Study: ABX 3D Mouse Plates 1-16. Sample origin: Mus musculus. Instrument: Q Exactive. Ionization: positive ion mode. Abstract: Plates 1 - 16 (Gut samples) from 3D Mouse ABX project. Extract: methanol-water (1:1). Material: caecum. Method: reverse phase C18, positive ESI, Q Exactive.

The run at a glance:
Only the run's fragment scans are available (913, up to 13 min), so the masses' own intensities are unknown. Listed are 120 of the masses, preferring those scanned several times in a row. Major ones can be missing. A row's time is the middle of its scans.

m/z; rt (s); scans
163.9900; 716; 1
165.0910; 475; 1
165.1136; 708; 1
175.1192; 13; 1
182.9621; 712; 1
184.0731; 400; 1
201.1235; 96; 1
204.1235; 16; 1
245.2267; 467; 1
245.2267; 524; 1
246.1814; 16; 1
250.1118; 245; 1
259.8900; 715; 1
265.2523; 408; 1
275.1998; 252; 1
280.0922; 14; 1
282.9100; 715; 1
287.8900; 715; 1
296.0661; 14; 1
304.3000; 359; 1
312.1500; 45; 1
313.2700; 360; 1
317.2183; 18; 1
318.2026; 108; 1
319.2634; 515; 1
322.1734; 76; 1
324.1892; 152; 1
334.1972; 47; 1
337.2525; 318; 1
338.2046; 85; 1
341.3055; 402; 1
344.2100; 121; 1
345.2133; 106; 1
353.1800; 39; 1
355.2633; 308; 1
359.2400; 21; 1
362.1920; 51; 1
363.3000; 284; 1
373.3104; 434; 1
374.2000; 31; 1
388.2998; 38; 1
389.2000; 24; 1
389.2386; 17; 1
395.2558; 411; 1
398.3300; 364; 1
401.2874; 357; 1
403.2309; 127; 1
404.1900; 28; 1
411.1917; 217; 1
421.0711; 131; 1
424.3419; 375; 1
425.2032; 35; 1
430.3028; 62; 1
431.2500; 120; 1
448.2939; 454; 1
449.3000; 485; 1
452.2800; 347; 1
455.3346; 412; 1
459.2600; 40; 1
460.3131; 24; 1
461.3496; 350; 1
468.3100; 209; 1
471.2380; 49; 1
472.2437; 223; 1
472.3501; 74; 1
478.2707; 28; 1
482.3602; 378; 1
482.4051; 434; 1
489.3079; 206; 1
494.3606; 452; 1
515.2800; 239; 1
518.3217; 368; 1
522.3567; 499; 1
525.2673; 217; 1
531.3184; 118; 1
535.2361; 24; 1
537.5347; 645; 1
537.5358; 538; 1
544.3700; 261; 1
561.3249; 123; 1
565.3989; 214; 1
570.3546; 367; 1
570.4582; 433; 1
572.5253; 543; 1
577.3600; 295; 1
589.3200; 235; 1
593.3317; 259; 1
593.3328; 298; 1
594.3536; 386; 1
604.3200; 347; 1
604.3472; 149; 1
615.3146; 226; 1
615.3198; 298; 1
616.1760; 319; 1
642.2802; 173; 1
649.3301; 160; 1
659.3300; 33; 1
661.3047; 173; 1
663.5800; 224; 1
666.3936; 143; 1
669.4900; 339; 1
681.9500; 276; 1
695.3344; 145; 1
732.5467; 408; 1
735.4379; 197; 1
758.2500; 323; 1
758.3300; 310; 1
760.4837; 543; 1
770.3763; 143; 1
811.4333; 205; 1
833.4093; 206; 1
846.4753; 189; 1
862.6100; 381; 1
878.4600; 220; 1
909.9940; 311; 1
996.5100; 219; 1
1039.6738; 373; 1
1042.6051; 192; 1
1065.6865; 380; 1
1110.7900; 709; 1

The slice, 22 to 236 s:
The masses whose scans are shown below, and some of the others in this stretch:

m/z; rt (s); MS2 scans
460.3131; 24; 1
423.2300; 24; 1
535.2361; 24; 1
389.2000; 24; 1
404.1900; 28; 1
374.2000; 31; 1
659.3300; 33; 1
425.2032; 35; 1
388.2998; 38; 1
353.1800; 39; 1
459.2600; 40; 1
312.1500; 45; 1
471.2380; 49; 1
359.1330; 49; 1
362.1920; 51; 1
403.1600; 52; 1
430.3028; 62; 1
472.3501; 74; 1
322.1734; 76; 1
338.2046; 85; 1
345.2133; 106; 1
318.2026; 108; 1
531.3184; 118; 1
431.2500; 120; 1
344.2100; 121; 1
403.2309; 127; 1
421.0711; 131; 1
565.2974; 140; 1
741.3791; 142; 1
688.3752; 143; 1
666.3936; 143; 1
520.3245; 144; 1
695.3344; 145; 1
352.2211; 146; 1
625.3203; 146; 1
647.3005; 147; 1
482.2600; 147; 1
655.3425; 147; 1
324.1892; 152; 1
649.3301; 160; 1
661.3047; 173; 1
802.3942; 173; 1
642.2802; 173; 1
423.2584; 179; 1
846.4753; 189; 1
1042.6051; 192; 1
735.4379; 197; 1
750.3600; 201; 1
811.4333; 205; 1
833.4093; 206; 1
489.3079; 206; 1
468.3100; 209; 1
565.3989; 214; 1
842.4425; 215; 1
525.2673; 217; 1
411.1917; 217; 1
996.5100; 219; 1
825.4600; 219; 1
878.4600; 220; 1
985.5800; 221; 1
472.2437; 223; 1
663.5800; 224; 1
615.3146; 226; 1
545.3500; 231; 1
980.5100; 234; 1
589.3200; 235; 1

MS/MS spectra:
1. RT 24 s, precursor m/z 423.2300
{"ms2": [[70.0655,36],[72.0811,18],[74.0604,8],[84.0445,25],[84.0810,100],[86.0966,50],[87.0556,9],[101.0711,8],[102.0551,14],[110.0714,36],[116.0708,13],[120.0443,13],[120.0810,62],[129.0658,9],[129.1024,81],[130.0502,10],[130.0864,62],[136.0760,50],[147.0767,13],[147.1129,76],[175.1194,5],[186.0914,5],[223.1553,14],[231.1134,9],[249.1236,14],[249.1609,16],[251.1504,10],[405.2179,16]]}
By mass alone: 147.1129 C6H15N2O2+, 147.0767 C5H11N2O3+, 136.0760 C8H10NO+, 130.0864 C6H12NO2+, 130.0502 C5H8NO3+, 129.1024 C6H13N2O+, 129.0658 C5H9N2O2+, 120.0810 C8H10N+, 116.0708 C5H10NO2+, 110.0714 C5H8N3+, 102.0551 C4H8NO2+, 101.0711 C4H9N2O+, 87.0556 C3H7N2O+, 86.0966 C5H12N+, 84.0810 C5H10N+, 84.0445 C4H6NO+, 74.0604 C3H8NO+, 72.0811 C4H10N+, 70.0655 C4H8N+. Often a marker: 136.0760 (tyrosine immonium), 120.0810 (phenylalanine immonium), 110.0714 (histidine immonium); isomers are possible.

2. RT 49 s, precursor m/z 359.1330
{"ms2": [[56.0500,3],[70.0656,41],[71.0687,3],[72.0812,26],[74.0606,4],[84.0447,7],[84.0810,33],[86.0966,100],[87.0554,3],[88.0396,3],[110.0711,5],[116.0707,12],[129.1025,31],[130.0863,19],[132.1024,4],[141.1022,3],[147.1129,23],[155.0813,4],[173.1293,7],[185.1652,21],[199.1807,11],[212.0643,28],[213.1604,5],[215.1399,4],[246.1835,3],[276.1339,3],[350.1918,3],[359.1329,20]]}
C15H20N4NaO5+; most likely C15H20N4O5 as [M+Na]+. No structure assigned. Another ion of the same compound would help confirm this.
Annotated peaks: 359.1329 = C15H20N4NaO5+ precursor | 212.0643 = C6H11N3NaO4+ | 147.1129 = C6H15N2O2+ | 130.0863 = C6H12NO2+ | 129.1025 = C6H13N2O+ | 116.0707 = C5H10NO2+ | 110.0711 = C5H8N3+ | 86.0966 = C5H12N+ | 84.0810 = C5H10N+ | 84.0447 = C4H6NO+ | 72.0812 = C4H10N+ | 70.0656 = C4H8N+

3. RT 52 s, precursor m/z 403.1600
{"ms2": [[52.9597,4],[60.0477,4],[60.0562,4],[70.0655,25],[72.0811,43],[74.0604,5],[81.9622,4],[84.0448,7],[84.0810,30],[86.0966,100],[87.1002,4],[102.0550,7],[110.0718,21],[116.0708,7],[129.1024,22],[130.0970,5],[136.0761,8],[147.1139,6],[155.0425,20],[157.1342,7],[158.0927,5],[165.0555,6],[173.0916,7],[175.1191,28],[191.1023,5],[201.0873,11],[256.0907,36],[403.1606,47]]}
By mass alone: 173.0916 C7H13N2O3+, 157.1342 C8H17N2O+, 136.0761 C8H10NO+, 129.1024 C6H13N2O+, 116.0708 C5H10NO2+, 102.0550 C4H8NO2+, 86.0966 C5H12N+, 84.0810 C5H10N+, 84.0448 C4H6NO+, 72.0811 C4H10N+, 70.0655 C4H8N+. Often a marker: 86.0966 (leucine or isoleucine immonium), 84.0810 (lysine or pipecolate immonium), 70.0655 (proline immonium); isomers are possible.

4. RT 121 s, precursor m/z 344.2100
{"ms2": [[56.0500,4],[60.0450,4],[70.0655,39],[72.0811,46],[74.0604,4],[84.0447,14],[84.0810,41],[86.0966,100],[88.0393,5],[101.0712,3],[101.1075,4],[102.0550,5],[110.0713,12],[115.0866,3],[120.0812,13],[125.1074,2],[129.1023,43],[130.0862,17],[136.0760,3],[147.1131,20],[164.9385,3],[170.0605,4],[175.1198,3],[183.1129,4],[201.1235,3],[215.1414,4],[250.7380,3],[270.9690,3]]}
By mass alone: 147.1131 C6H15N2O2+, 130.0862 C6H12NO2+, 129.1023 C6H13N2O+, 120.0812 C8H10N+, 110.0713 C5H8N3+, 102.0550 C4H8NO2+, 88.0393 C3H6NO2+, 86.0966 C5H12N+, 84.0810 C5H10N+, 84.0447 C4H6NO+, 72.0811 C4H10N+, 70.0655 C4H8N+. Often a marker: 86.0966 (leucine or isoleucine immonium), 84.0810 (lysine or pipecolate immonium), 70.0655 (proline immonium); isomers are possible.

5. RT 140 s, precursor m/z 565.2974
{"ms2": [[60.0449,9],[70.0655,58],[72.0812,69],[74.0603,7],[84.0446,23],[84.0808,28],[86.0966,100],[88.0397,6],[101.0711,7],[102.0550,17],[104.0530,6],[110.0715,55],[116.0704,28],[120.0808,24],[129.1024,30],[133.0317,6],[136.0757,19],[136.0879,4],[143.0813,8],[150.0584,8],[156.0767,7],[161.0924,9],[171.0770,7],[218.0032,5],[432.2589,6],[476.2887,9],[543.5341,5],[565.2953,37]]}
C26H41N6O8+; most likely C26H40N6O8 as [M+H]+. No structure assigned. This scan alone may not settle the call.
Annotated peaks: 565.2953 = C26H41N6O8+ precursor | 476.2887 = C24H38N5O5+ | 432.2589 = C21H38NO8+ | 171.0770 = C7H11N2O3+ | 161.0924 = C6H13N2O3+ | 156.0767 = C6H10N3O2+ | 143.0813 = C6H11N2O2+ | 136.0879 = C7H10N3+ | 136.0757 = C8H10NO+ | 129.1024 = C6H13N2O+ | 120.0808 = C8H10N+ | 116.0704 = C5H10NO2+ | 110.0715 = C5H8N3+ | 102.0550 = C4H8NO2+ | 101.0711 = C4H9N2O+ | 88.0397 = C3H6NO2+ | 86.0966 = C5H12N+ | 84.0808 = C5H10N+ | 84.0446 = C4H6NO+ | 74.0603 = C3H8NO+ | 72.0812 = C4H10N+ | 70.0655 = C4H8N+ | 60.0449 = C2H6NO+
Possible structures for C26H40N6O8 [M+H]+ (probability): 12% CC(C)CC(N)C(=O)NC(C(=O)NC(C)C(=O)NC(Cc1ccccc1)C(=O)NC(CC(N)=O)C(=O)O)C(C)O (in silico) | 88% something else

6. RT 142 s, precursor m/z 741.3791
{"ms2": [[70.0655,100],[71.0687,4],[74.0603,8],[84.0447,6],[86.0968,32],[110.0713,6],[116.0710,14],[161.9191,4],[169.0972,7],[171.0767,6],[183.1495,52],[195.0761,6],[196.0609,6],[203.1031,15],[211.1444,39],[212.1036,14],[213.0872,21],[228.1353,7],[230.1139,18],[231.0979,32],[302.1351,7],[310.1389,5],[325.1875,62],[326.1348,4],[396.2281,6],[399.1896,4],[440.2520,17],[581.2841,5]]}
C32H53N8O12+; most likely C32H52N8O12 as [M+H]+. No structure assigned.
Annotated peaks: 440.2520 = C20H34N5O6+ | 396.2281 = C23H30N3O3+ | 326.1348 = C14H20N3O6+ | 302.1351 = C12H20N3O6+ | 231.0979 = C9H15N2O5+ | 230.1139 = C9H16N3O4+ | 228.1353 = C10H18N3O3+ | 213.0872 = C9H13N2O4+ | 212.1036 = C9H14N3O3+ | 211.1444 = C11H19N2O2+ | 203.1031 = C8H15N2O4+ | 196.0609 = C9H10NO4+ | 195.0761 = C9H11N2O3+ | 183.1495 = C10H19N2O+ | 171.0767 = C7H11N2O3+ | 169.0972 = C8H13N2O2+ | 116.0710 = C5H10NO2+ | 110.0713 = C5H8N3+ | 86.0968 = C5H12N+ | 84.0447 = C4H6NO+ | 74.0603 = C3H8NO+ | 70.0655 = C4H8N+
Possible structures for C32H52N8O12 [M+H]+ (probability): 12% CC(C)CC(NC(=O)C1CCCN1C(=O)C(C)NC(=O)C(CCC(=O)O)NC(=O)C(N)C(C)O)C(=O)NC(CC(N)=O)C(=O)N1CCCC1C(=O)O (in silico) | 88% something else

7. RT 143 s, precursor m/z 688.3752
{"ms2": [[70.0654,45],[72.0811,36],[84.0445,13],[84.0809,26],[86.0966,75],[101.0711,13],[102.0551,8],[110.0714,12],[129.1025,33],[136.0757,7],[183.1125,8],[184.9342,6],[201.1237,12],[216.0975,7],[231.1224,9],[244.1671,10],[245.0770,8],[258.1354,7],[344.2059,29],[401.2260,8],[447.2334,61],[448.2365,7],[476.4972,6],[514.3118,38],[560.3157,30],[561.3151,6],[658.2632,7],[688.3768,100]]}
C30H51N9NaO8+; most likely C30H51N9O8 as [M+Na]+. No structure assigned. Another ion of the same compound would help confirm this.
Annotated peaks: 688.3768 = C30H51N9NaO8+ precursor | 258.1354 = C13H16N5O+ | 244.1671 = C14H23NNaO+ | 201.1237 = C9H17N2O3+ | 183.1125 = C9H15N2O2+ | 136.0757 = C8H10NO+ | 129.1025 = C6H13N2O+ | 110.0714 = C5H8N3+ | 102.0551 = C4H8NO2+ | 101.0711 = C4H9N2O+ | 86.0966 = C5H12N+ | 84.0809 = C5H10N+ | 84.0445 = C4H6NO+ | 72.0811 = C4H10N+ | 70.0654 = C4H8N+

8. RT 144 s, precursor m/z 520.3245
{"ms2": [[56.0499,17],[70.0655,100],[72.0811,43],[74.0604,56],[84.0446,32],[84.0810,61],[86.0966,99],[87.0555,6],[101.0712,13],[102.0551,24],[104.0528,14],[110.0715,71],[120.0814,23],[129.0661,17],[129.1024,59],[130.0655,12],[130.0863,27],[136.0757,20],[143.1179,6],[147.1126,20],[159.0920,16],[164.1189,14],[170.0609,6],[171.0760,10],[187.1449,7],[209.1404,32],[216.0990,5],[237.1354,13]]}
C25H42N7O5+; most likely C25H41N7O5 as [M+H]+. No structure assigned. This scan alone may not settle the call.
Annotated peaks: 237.1354 = C11H17N4O2+ | 209.1404 = C10H17N4O+ | 187.1449 = C9H19N2O2+ | 171.0760 = C7H11N2O3+ | 170.0609 = C11H8NO+ | 164.1189 = C9H14N3+ | 159.0920 = C10H11N2+ | 147.1126 = C6H15N2O2+ | 143.1179 = C7H15N2O+ | 136.0757 = C8H10NO+ | 130.0863 = C6H12NO2+ | 130.0655 = C9H8N+ | 129.1024 = C6H13N2O+ | 129.0661 = C5H9N2O2+ | 120.0814 = C8H10N+ | 110.0715 = C5H8N3+ | 102.0551 = C4H8NO2+ | 101.0712 = C4H9N2O+ | 87.0555 = C3H7N2O+ | 86.0966 = C5H12N+ | 84.0810 = C5H10N+ | 84.0446 = C4H6NO+ | 74.0604 = C3H8NO+ | 72.0811 = C4H10N+ | 70.0655 = C4H8N+ | 56.0499 = C3H6N+

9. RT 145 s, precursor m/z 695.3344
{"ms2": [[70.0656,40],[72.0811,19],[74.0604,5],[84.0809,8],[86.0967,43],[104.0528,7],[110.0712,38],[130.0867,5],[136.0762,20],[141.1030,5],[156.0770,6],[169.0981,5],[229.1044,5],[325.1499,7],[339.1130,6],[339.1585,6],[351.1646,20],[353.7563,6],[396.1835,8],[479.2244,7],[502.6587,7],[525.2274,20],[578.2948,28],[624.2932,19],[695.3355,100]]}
Tentative composition C28H48N8NaO11+. Another ion of the same compound would help confirm this.
Annotated peaks: 695.3355 = C28H48N8NaO11+ precursor | 578.2948 = C26H40N7O8+ | 156.0770 = C6H10N3O2+ | 141.1030 = C7H13N2O+ | 136.0762 = C8H10NO+ | 130.0867 = C6H12NO2+ | 110.0712 = C5H8N3+ | 86.0967 = C5H12N+ | 84.0809 = C5H10N+ | 74.0604 = C3H8NO+ | 72.0811 = C4H10N+ | 70.0656 = C4H8N+

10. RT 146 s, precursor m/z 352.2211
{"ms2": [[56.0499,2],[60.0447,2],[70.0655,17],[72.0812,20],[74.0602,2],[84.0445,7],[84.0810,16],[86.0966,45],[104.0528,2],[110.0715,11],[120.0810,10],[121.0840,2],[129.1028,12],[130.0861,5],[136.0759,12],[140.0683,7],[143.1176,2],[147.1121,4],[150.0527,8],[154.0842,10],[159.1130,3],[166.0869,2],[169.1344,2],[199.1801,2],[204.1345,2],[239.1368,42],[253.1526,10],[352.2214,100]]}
C16H31N3NaO4+; most likely C16H31N3O4 as [M+Na]+. No structure assigned.
Annotated peaks: 352.2214 = C16H31N3NaO4+ precursor | 253.1526 = C11H22N2NaO3+ | 239.1368 = C10H20N2NaO3+ | 204.1345 = C8H18N3O3+ | 169.1344 = C9H17N2O+ | 166.0869 = C9H12NO2+ | 159.1130 = C7H15N2O2+ | 154.0842 = C6H13NNaO2+ | 150.0527 = C6H9NNaO2+ | 147.1121 = C6H15N2O2+ | 143.1176 = C7H15N2O+ | 140.0683 = C5H11NNaO2+ | 136.0759 = C8H10NO+ | 130.0861 = C6H12NO2+ | 129.1028 = C6H13N2O+ | 120.0810 = C8H10N+ | 110.0715 = C5H8N3+ | 86.0966 = C5H12N+ | 84.0810 = C5H10N+ | 84.0445 = C4H6NO+ | 74.0602 = C3H8NO+ | 72.0812 = C4H10N+ | 70.0655 = C4H8N+ | 56.0499 = C3H6N+
Possible structures for C16H31N3O4 [M+Na]+ (probability): 10% Val-Val-Ile, CCC(C)C(NC(=O)C(NC(=O)C(N)C(C)C)C(C)C)C(=O)O | 3% Val-Val-Leu, CC(C)CC(NC(=O)C(NC(=O)C(N)C(C)C)C(C)C)C(=O)O | 87% something else

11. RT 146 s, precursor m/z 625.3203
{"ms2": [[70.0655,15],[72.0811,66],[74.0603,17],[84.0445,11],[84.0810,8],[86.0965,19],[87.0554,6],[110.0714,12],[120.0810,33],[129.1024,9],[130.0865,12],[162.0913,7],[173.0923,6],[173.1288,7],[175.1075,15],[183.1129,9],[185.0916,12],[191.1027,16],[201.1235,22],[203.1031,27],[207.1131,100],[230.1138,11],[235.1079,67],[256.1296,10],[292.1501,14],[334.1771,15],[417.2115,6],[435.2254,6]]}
C28H45N6O10+; most likely C28H44N6O10 as [M+H]+. No structure assigned.
Annotated peaks: 435.2254 = C21H31N4O6+ | 417.2115 = C20H33O9+ | 334.1771 = C17H24N3O4+ | 292.1501 = C11H22N3O6+ | 256.1296 = C11H18N3O4+ | 235.1079 = C12H15N2O3+ | 230.1138 = C9H16N3O4+ | 207.1131 = C11H15N2O2+ | 203.1031 = C8H15N2O4+ | 201.1235 = C9H17N2O3+ | 191.1027 = C7H15N2O4+ | 185.0916 = C8H13N2O3+ | 183.1129 = C9H15N2O2+ | 175.1075 = C7H15N2O3+ | 173.1288 = C8H17N2O2+ | 173.0923 = C7H13N2O3+ | 162.0913 = C10H12NO+ | 130.0865 = C6H12NO2+ | 129.1024 = C6H13N2O+ | 120.0810 = C8H10N+ | 110.0714 = C5H8N3+ | 87.0554 = C3H7N2O+ | 86.0965 = C5H12N+ | 84.0810 = C5H10N+ | 84.0445 = C4H6NO+ | 74.0603 = C3H8NO+ | 72.0811 = C4H10N+ | 70.0655 = C4H8N+
Possible structures for C28H44N6O10 [M+H]+ (probability): 19% CC(NC(=O)C(NC(=O)C(NC(=O)C(NC(=O)C(Cc1ccccc1)NC(=O)C(N)CO)C(C)C)C(C)O)C(C)O)C(=O)O (in silico) | 81% something else

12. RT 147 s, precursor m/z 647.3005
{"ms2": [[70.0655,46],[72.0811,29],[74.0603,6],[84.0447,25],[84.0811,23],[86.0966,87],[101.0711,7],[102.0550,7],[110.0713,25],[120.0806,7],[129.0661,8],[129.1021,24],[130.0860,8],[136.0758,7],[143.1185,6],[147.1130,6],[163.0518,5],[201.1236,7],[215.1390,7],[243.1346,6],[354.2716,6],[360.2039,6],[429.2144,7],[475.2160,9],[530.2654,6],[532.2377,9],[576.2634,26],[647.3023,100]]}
Elutes with scan 11, and together they fit one molecule, C28H44N6O10, as [M+H]+ there and [M+Na]+ here. Going by this scan only: By mass alone: 147.1130 C6H15N2O2+, 143.1185 C7H15N2O+, 136.0758 C8H10NO+, 129.0661 C5H9N2O2+, 120.0806 C8H10N+, 110.0713 C5H8N3+, 102.0550 C4H8NO2+, 101.0711 C4H9N2O+, 86.0966 C5H12N+, 84.0811 C5H10N+, 84.0447 C4H6NO+, 74.0603 C3H8NO+, 72.0811 C4H10N+, 70.0655 C4H8N+. Often a marker: 110.0713 (histidine immonium), 86.0966 (leucine or isoleucine immonium), 84.0811 (lysine or pipecolate immonium); isomers are possible.

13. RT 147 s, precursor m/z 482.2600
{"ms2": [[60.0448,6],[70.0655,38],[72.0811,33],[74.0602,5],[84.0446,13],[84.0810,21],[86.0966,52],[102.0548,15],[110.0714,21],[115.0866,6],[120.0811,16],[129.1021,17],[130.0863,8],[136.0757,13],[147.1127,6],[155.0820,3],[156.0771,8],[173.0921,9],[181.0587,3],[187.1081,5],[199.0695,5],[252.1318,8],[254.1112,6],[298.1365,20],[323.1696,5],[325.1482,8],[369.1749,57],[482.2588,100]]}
Tentative composition C20H37N5NaO7+. Another ion of the same compound would help confirm this.
Annotated peaks: 482.2588 = C20H37N5NaO7+ precursor | 369.1749 = C14H26N4NaO6+ | 325.1482 = C12H22N4NaO5+ | 323.1696 = C13H24N4NaO4+ | 254.1112 = C9H17N3NaO4+ | 252.1318 = C10H19N3NaO3+ | 199.0695 = C6H12N2NaO4+ | 187.1081 = C8H15N2O3+ | 181.0587 = C6H10N2NaO3+ | 173.0921 = C7H13N2O3+ | 156.0771 = C6H10N3O2+ | 155.0820 = C7H11N2O2+ | 147.1127 = C6H15N2O2+ | 136.0757 = C8H10NO+ | 130.0863 = C6H12NO2+ | 129.1021 = C6H13N2O+ | 120.0811 = C8H10N+ | 115.0866 = C5H11N2O+ | 110.0714 = C5H8N3+ | 102.0548 = C4H8NO2+ | 86.0966 = C5H12N+ | 84.0810 = C5H10N+ | 84.0446 = C4H6NO+ | 74.0602 = C3H8NO+ | 72.0811 = C4H10N+ | 70.0655 = C4H8N+ | 60.0448 = C2H6NO+

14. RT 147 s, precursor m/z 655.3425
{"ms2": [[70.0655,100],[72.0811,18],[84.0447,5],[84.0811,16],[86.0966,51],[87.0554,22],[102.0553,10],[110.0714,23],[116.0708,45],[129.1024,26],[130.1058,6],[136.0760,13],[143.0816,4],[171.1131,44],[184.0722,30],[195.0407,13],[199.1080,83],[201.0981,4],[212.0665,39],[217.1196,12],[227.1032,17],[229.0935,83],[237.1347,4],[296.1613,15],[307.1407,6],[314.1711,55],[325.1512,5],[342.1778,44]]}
By mass alone: 171.1131 C8H15N2O2+, 136.0760 C8H10NO+, 129.1024 C6H13N2O+, 116.0708 C5H10NO2+, 110.0714 C5H8N3+, 102.0553 C4H8NO2+, 87.0554 C3H7N2O+, 86.0966 C5H12N+, 84.0811 C5H10N+, 72.0811 C4H10N+, 70.0655 C4H8N+. Often a marker: 110.0714 (histidine immonium), 84.0811 (lysine or pipecolate immonium), 70.0655 (proline immonium); isomers are possible.

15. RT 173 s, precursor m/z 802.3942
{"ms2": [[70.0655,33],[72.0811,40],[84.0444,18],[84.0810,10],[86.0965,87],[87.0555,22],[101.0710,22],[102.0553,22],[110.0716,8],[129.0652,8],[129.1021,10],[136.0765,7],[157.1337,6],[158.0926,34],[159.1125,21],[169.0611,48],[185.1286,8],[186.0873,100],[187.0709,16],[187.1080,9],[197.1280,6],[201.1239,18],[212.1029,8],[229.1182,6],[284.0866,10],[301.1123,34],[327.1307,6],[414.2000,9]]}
Tentative composition C33H56N9O14+.
Annotated peaks: 301.1123 = C10H21O10+ | 229.1182 = C10H17N2O4+ | 212.1029 = C9H14N3O3+ | 201.1239 = C9H17N2O3+ | 197.1280 = C10H17N2O2+ | 187.1080 = C8H15N2O3+ | 187.0709 = C7H11N2O4+ | 186.0873 = C7H12N3O3+ | 185.1286 = C9H17N2O2+ | 169.0611 = C7H9N2O3+ | 159.1125 = C7H15N2O2+ | 158.0926 = C6H12N3O2+ | 157.1337 = C8H17N2O+ | 136.0765 = C8H10NO+ | 129.1021 = C6H13N2O+ | 129.0652 = C5H9N2O2+ | 110.0716 = C5H8N3+ | 102.0553 = C4H8NO2+ | 101.0710 = C4H9N2O+ | 87.0555 = C3H7N2O+ | 86.0965 = C5H12N+ | 84.0810 = C5H10N+ | 84.0444 = C4H6NO+ | 72.0811 = C4H10N+ | 70.0655 = C4H8N+

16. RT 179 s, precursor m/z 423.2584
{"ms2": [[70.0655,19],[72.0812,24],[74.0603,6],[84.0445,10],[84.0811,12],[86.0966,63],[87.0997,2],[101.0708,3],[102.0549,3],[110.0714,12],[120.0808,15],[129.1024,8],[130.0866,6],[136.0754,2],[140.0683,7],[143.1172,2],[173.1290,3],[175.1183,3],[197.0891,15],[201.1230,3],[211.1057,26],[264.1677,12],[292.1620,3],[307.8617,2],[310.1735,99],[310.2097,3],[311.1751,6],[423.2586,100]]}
Tentative composition C19H36N4NaO5+.
Annotated peaks: 423.2586 = C19H36N4NaO5+ precursor | 310.1735 = C13H25N3NaO4+ | 264.1677 = C12H23N3NaO2+ | 211.1057 = C8H16N2NaO3+ | 140.0683 = C5H11NNaO2+ | 130.0866 = C6H12NO2+ | 129.1024 = C6H13N2O+ | 120.0808 = C8H10N+ | 110.0714 = C5H8N3+ | 86.0966 = C5H12N+ | 84.0811 = C5H10N+ | 84.0445 = C4H6NO+ | 74.0603 = C3H8NO+ | 72.0812 = C4H10N+ | 70.0655 = C4H8N+

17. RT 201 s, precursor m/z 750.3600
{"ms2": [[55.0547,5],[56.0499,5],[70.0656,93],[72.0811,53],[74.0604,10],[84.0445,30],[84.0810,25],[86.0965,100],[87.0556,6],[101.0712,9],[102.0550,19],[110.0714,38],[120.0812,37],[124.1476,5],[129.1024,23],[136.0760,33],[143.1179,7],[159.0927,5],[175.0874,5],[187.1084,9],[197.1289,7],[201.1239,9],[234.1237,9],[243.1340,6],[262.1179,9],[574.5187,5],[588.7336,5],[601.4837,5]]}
By mass alone: 143.1179 C7H15N2O+, 136.0760 C8H10NO+, 129.1024 C6H13N2O+, 120.0812 C8H10N+, 110.0714 C5H8N3+, 102.0550 C4H8NO2+, 101.0712 C4H9N2O+, 87.0556 C3H7N2O+, 86.0965 C5H12N+, 84.0810 C5H10N+, 84.0445 C4H6NO+, 74.0604 C3H8NO+, 72.0811 C4H10N+, 70.0656 C4H8N+, 56.0499 C3H6N+. Often a marker: 136.0760 (tyrosine immonium), 120.0812 (phenylalanine immonium), 110.0714 (histidine immonium); isomers are possible. Tentative formulas, best first: C40H52N3O11+, score 0.12.

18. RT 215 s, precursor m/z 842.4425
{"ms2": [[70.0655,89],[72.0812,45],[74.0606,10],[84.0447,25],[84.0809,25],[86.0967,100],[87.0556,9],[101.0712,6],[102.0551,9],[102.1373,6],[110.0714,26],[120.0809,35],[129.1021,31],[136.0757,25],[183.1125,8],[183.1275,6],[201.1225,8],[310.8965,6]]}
By mass alone: 136.0757 C8H10NO+, 129.1021 C6H13N2O+, 120.0809 C8H10N+, 110.0714 C5H8N3+, 102.0551 C4H8NO2+, 101.0712 C4H9N2O+, 87.0556 C3H7N2O+, 86.0967 C5H12N+, 84.0809 C5H10N+, 84.0447 C4H6NO+, 74.0606 C3H8NO+, 72.0812 C4H10N+, 70.0655 C4H8N+. Often a marker: 136.0757 (tyrosine immonium), 120.0809 (phenylalanine immonium), 110.0714 (histidine immonium); isomers are possible.

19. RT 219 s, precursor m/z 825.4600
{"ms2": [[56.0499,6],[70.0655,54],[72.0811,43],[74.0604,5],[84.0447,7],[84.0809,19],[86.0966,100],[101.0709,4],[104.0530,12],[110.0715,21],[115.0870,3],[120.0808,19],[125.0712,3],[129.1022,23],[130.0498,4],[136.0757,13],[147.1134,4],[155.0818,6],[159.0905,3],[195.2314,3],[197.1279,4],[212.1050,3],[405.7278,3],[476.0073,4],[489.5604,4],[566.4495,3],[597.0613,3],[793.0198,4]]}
By mass alone: 155.0818 C7H11N2O2+, 136.0757 C8H10NO+, 129.1022 C6H13N2O+, 120.0808 C8H10N+, 110.0715 C5H8N3+, 86.0966 C5H12N+, 84.0809 C5H10N+, 84.0447 C4H6NO+, 72.0811 C4H10N+, 70.0655 C4H8N+, 56.0499 C3H6N+. Often a marker: 120.0808 (phenylalanine immonium), 110.0715 (histidine immonium), 86.0966 (leucine or isoleucine immonium); isomers are possible.

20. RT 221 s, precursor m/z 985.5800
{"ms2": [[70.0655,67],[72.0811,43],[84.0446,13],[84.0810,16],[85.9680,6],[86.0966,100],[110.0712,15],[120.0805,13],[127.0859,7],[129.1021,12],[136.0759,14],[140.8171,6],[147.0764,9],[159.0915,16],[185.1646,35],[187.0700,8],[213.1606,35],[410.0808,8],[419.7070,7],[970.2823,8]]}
By mass alone: 159.0915 C10H11N2+, 147.0764 C5H11N2O3+, 136.0759 C8H10NO+, 129.1021 C6H13N2O+, 120.0805 C8H10N+, 110.0712 C5H8N3+, 86.0966 C5H12N+, 84.0810 C5H10N+, 84.0446 C4H6NO+, 72.0811 C4H10N+, 70.0655 C4H8N+. Often a marker: 159.0915 (tryptophan immonium), 110.0712 (histidine immonium), 86.0966 (leucine or isoleucine immonium); isomers are possible.

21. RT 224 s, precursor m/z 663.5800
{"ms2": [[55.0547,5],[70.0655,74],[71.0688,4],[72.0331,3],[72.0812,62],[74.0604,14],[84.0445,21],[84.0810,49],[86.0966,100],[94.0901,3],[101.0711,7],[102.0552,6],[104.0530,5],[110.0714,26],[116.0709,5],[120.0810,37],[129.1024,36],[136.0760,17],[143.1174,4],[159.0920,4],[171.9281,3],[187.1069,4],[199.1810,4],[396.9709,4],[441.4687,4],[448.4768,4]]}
By mass alone: 136.0760 C8H10NO+, 129.1024 C6H13N2O+, 120.0810 C8H10N+, 116.0709 C5H10NO2+, 110.0714 C5H8N3+, 102.0552 C4H8NO2+, 101.0711 C4H9N2O+, 86.0966 C5H12N+, 84.0810 C5H10N+, 84.0445 C4H6NO+, 74.0604 C3H8NO+, 72.0812 C4H10N+, 70.0655 C4H8N+. Often a marker: 136.0760 (tyrosine immonium), 120.0810 (phenylalanine immonium), 110.0714 (histidine immonium); isomers are possible. Tentative formulas, best first: C44H75N2O2+, score 0.14.

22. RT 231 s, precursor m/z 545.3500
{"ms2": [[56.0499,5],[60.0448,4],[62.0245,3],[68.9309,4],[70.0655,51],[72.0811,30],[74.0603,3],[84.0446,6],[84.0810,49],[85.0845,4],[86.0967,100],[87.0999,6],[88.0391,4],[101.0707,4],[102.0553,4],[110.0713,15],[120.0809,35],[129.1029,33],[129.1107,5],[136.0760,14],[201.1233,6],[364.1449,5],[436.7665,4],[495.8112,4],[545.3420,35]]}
By mass alone: 136.0760 C8H10NO+, 129.1029 C6H13N2O+, 120.0809 C8H10N+, 110.0713 C5H8N3+, 86.0967 C5H12N+, 84.0810 C5H10N+, 84.0446 C4H6NO+, 72.0811 C4H10N+, 70.0655 C4H8N+. Often a marker: 120.0809 (phenylalanine immonium), 110.0713 (histidine immonium), 86.0967 (leucine or isoleucine immonium); isomers are possible.

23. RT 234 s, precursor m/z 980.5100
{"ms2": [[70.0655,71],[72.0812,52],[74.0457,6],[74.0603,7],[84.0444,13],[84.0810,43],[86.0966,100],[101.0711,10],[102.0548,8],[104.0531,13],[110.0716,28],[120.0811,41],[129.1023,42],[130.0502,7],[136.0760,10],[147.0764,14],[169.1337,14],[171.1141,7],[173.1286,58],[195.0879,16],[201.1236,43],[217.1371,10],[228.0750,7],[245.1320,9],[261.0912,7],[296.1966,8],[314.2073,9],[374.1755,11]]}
By mass alone: 173.1286 C8H17N2O2+, 169.1337 C9H17N2O+, 147.0764 C5H11N2O3+, 136.0760 C8H10NO+, 130.0502 C5H8NO3+, 129.1023 C6H13N2O+, 120.0811 C8H10N+, 110.0716 C5H8N3+, 102.0548 C4H8NO2+, 101.0711 C4H9N2O+, 86.0966 C5H12N+, 84.0810 C5H10N+, 84.0444 C4H6NO+, 74.0603 C3H8NO+, 72.0812 C4H10N+, 70.0655 C4H8N+. Often a marker: 120.0811 (phenylalanine immonium), 110.0716 (histidine immonium), 86.0966 (leucine or isoleucine immonium); isomers are possible.

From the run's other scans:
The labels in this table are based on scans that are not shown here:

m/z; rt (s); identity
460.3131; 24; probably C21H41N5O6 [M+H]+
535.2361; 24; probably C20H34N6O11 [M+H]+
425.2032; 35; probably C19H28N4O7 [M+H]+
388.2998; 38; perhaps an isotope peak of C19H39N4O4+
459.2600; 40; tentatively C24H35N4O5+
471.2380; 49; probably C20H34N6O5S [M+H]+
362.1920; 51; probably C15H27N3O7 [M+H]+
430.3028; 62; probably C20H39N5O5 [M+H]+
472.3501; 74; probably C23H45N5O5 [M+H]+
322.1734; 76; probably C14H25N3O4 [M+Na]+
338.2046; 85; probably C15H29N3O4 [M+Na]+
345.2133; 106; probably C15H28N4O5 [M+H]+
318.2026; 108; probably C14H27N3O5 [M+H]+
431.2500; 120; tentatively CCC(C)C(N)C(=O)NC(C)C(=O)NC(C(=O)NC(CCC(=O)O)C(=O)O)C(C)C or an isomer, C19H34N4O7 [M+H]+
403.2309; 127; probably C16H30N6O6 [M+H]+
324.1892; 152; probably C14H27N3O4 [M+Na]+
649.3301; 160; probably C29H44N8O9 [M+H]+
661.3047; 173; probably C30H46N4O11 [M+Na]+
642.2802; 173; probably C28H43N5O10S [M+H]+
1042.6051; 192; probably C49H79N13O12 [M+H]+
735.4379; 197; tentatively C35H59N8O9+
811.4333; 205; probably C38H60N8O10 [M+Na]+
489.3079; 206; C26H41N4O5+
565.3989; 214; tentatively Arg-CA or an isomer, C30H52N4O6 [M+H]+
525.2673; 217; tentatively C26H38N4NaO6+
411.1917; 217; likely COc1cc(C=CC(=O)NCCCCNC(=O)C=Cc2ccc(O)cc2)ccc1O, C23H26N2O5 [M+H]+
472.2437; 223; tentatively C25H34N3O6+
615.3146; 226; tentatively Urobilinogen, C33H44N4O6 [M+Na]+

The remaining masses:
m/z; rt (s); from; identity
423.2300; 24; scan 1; unassigned
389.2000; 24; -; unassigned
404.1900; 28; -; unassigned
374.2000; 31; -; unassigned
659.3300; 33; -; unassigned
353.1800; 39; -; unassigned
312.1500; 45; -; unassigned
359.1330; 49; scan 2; probably C15H20N4O5 [M+Na]+
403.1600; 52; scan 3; unassigned
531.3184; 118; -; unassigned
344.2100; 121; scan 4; unassigned
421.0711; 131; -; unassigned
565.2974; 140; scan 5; probably C26H40N6O8 [M+H]+
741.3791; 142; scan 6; probably C32H52N8O12 [M+H]+
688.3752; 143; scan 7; probably C30H51N9O8 [M+Na]+
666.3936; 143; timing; probably [M+H]+ of the molecule that gives 688.3752 (C30H51N9O8)
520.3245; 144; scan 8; probably C25H41N7O5 [M+H]+
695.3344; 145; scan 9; tentatively C28H48N8NaO11+
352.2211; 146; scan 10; probably C16H31N3O4 [M+Na]+
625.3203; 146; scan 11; probably C28H44N6O10 [M+H]+
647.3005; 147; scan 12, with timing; probably [M+Na]+ of the molecule that gives 625.3203 (C28H44N6O10)
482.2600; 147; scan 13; tentatively C20H37N5NaO7+
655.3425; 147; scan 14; unassigned
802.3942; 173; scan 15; tentatively C33H56N9O14+
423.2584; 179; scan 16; tentatively C19H36N4NaO5+
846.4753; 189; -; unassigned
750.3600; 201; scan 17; unassigned
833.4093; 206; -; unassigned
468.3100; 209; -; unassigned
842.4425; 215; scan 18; unassigned
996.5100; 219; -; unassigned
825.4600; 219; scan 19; unassigned
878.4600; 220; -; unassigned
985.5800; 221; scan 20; unassigned
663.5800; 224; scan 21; unassigned
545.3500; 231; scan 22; unassigned
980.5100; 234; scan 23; unassigned
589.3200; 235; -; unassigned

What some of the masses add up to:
- At 143 s, 2 masses probably come from one molecule, C30H51N9O8: 688.3752 [M+Na]+ and 666.3936 [M+H]+.
- At 146 s, 2 masses probably come from one molecule, C28H44N6O10: 625.3203 [M+H]+ and 647.3005 [M+Na]+.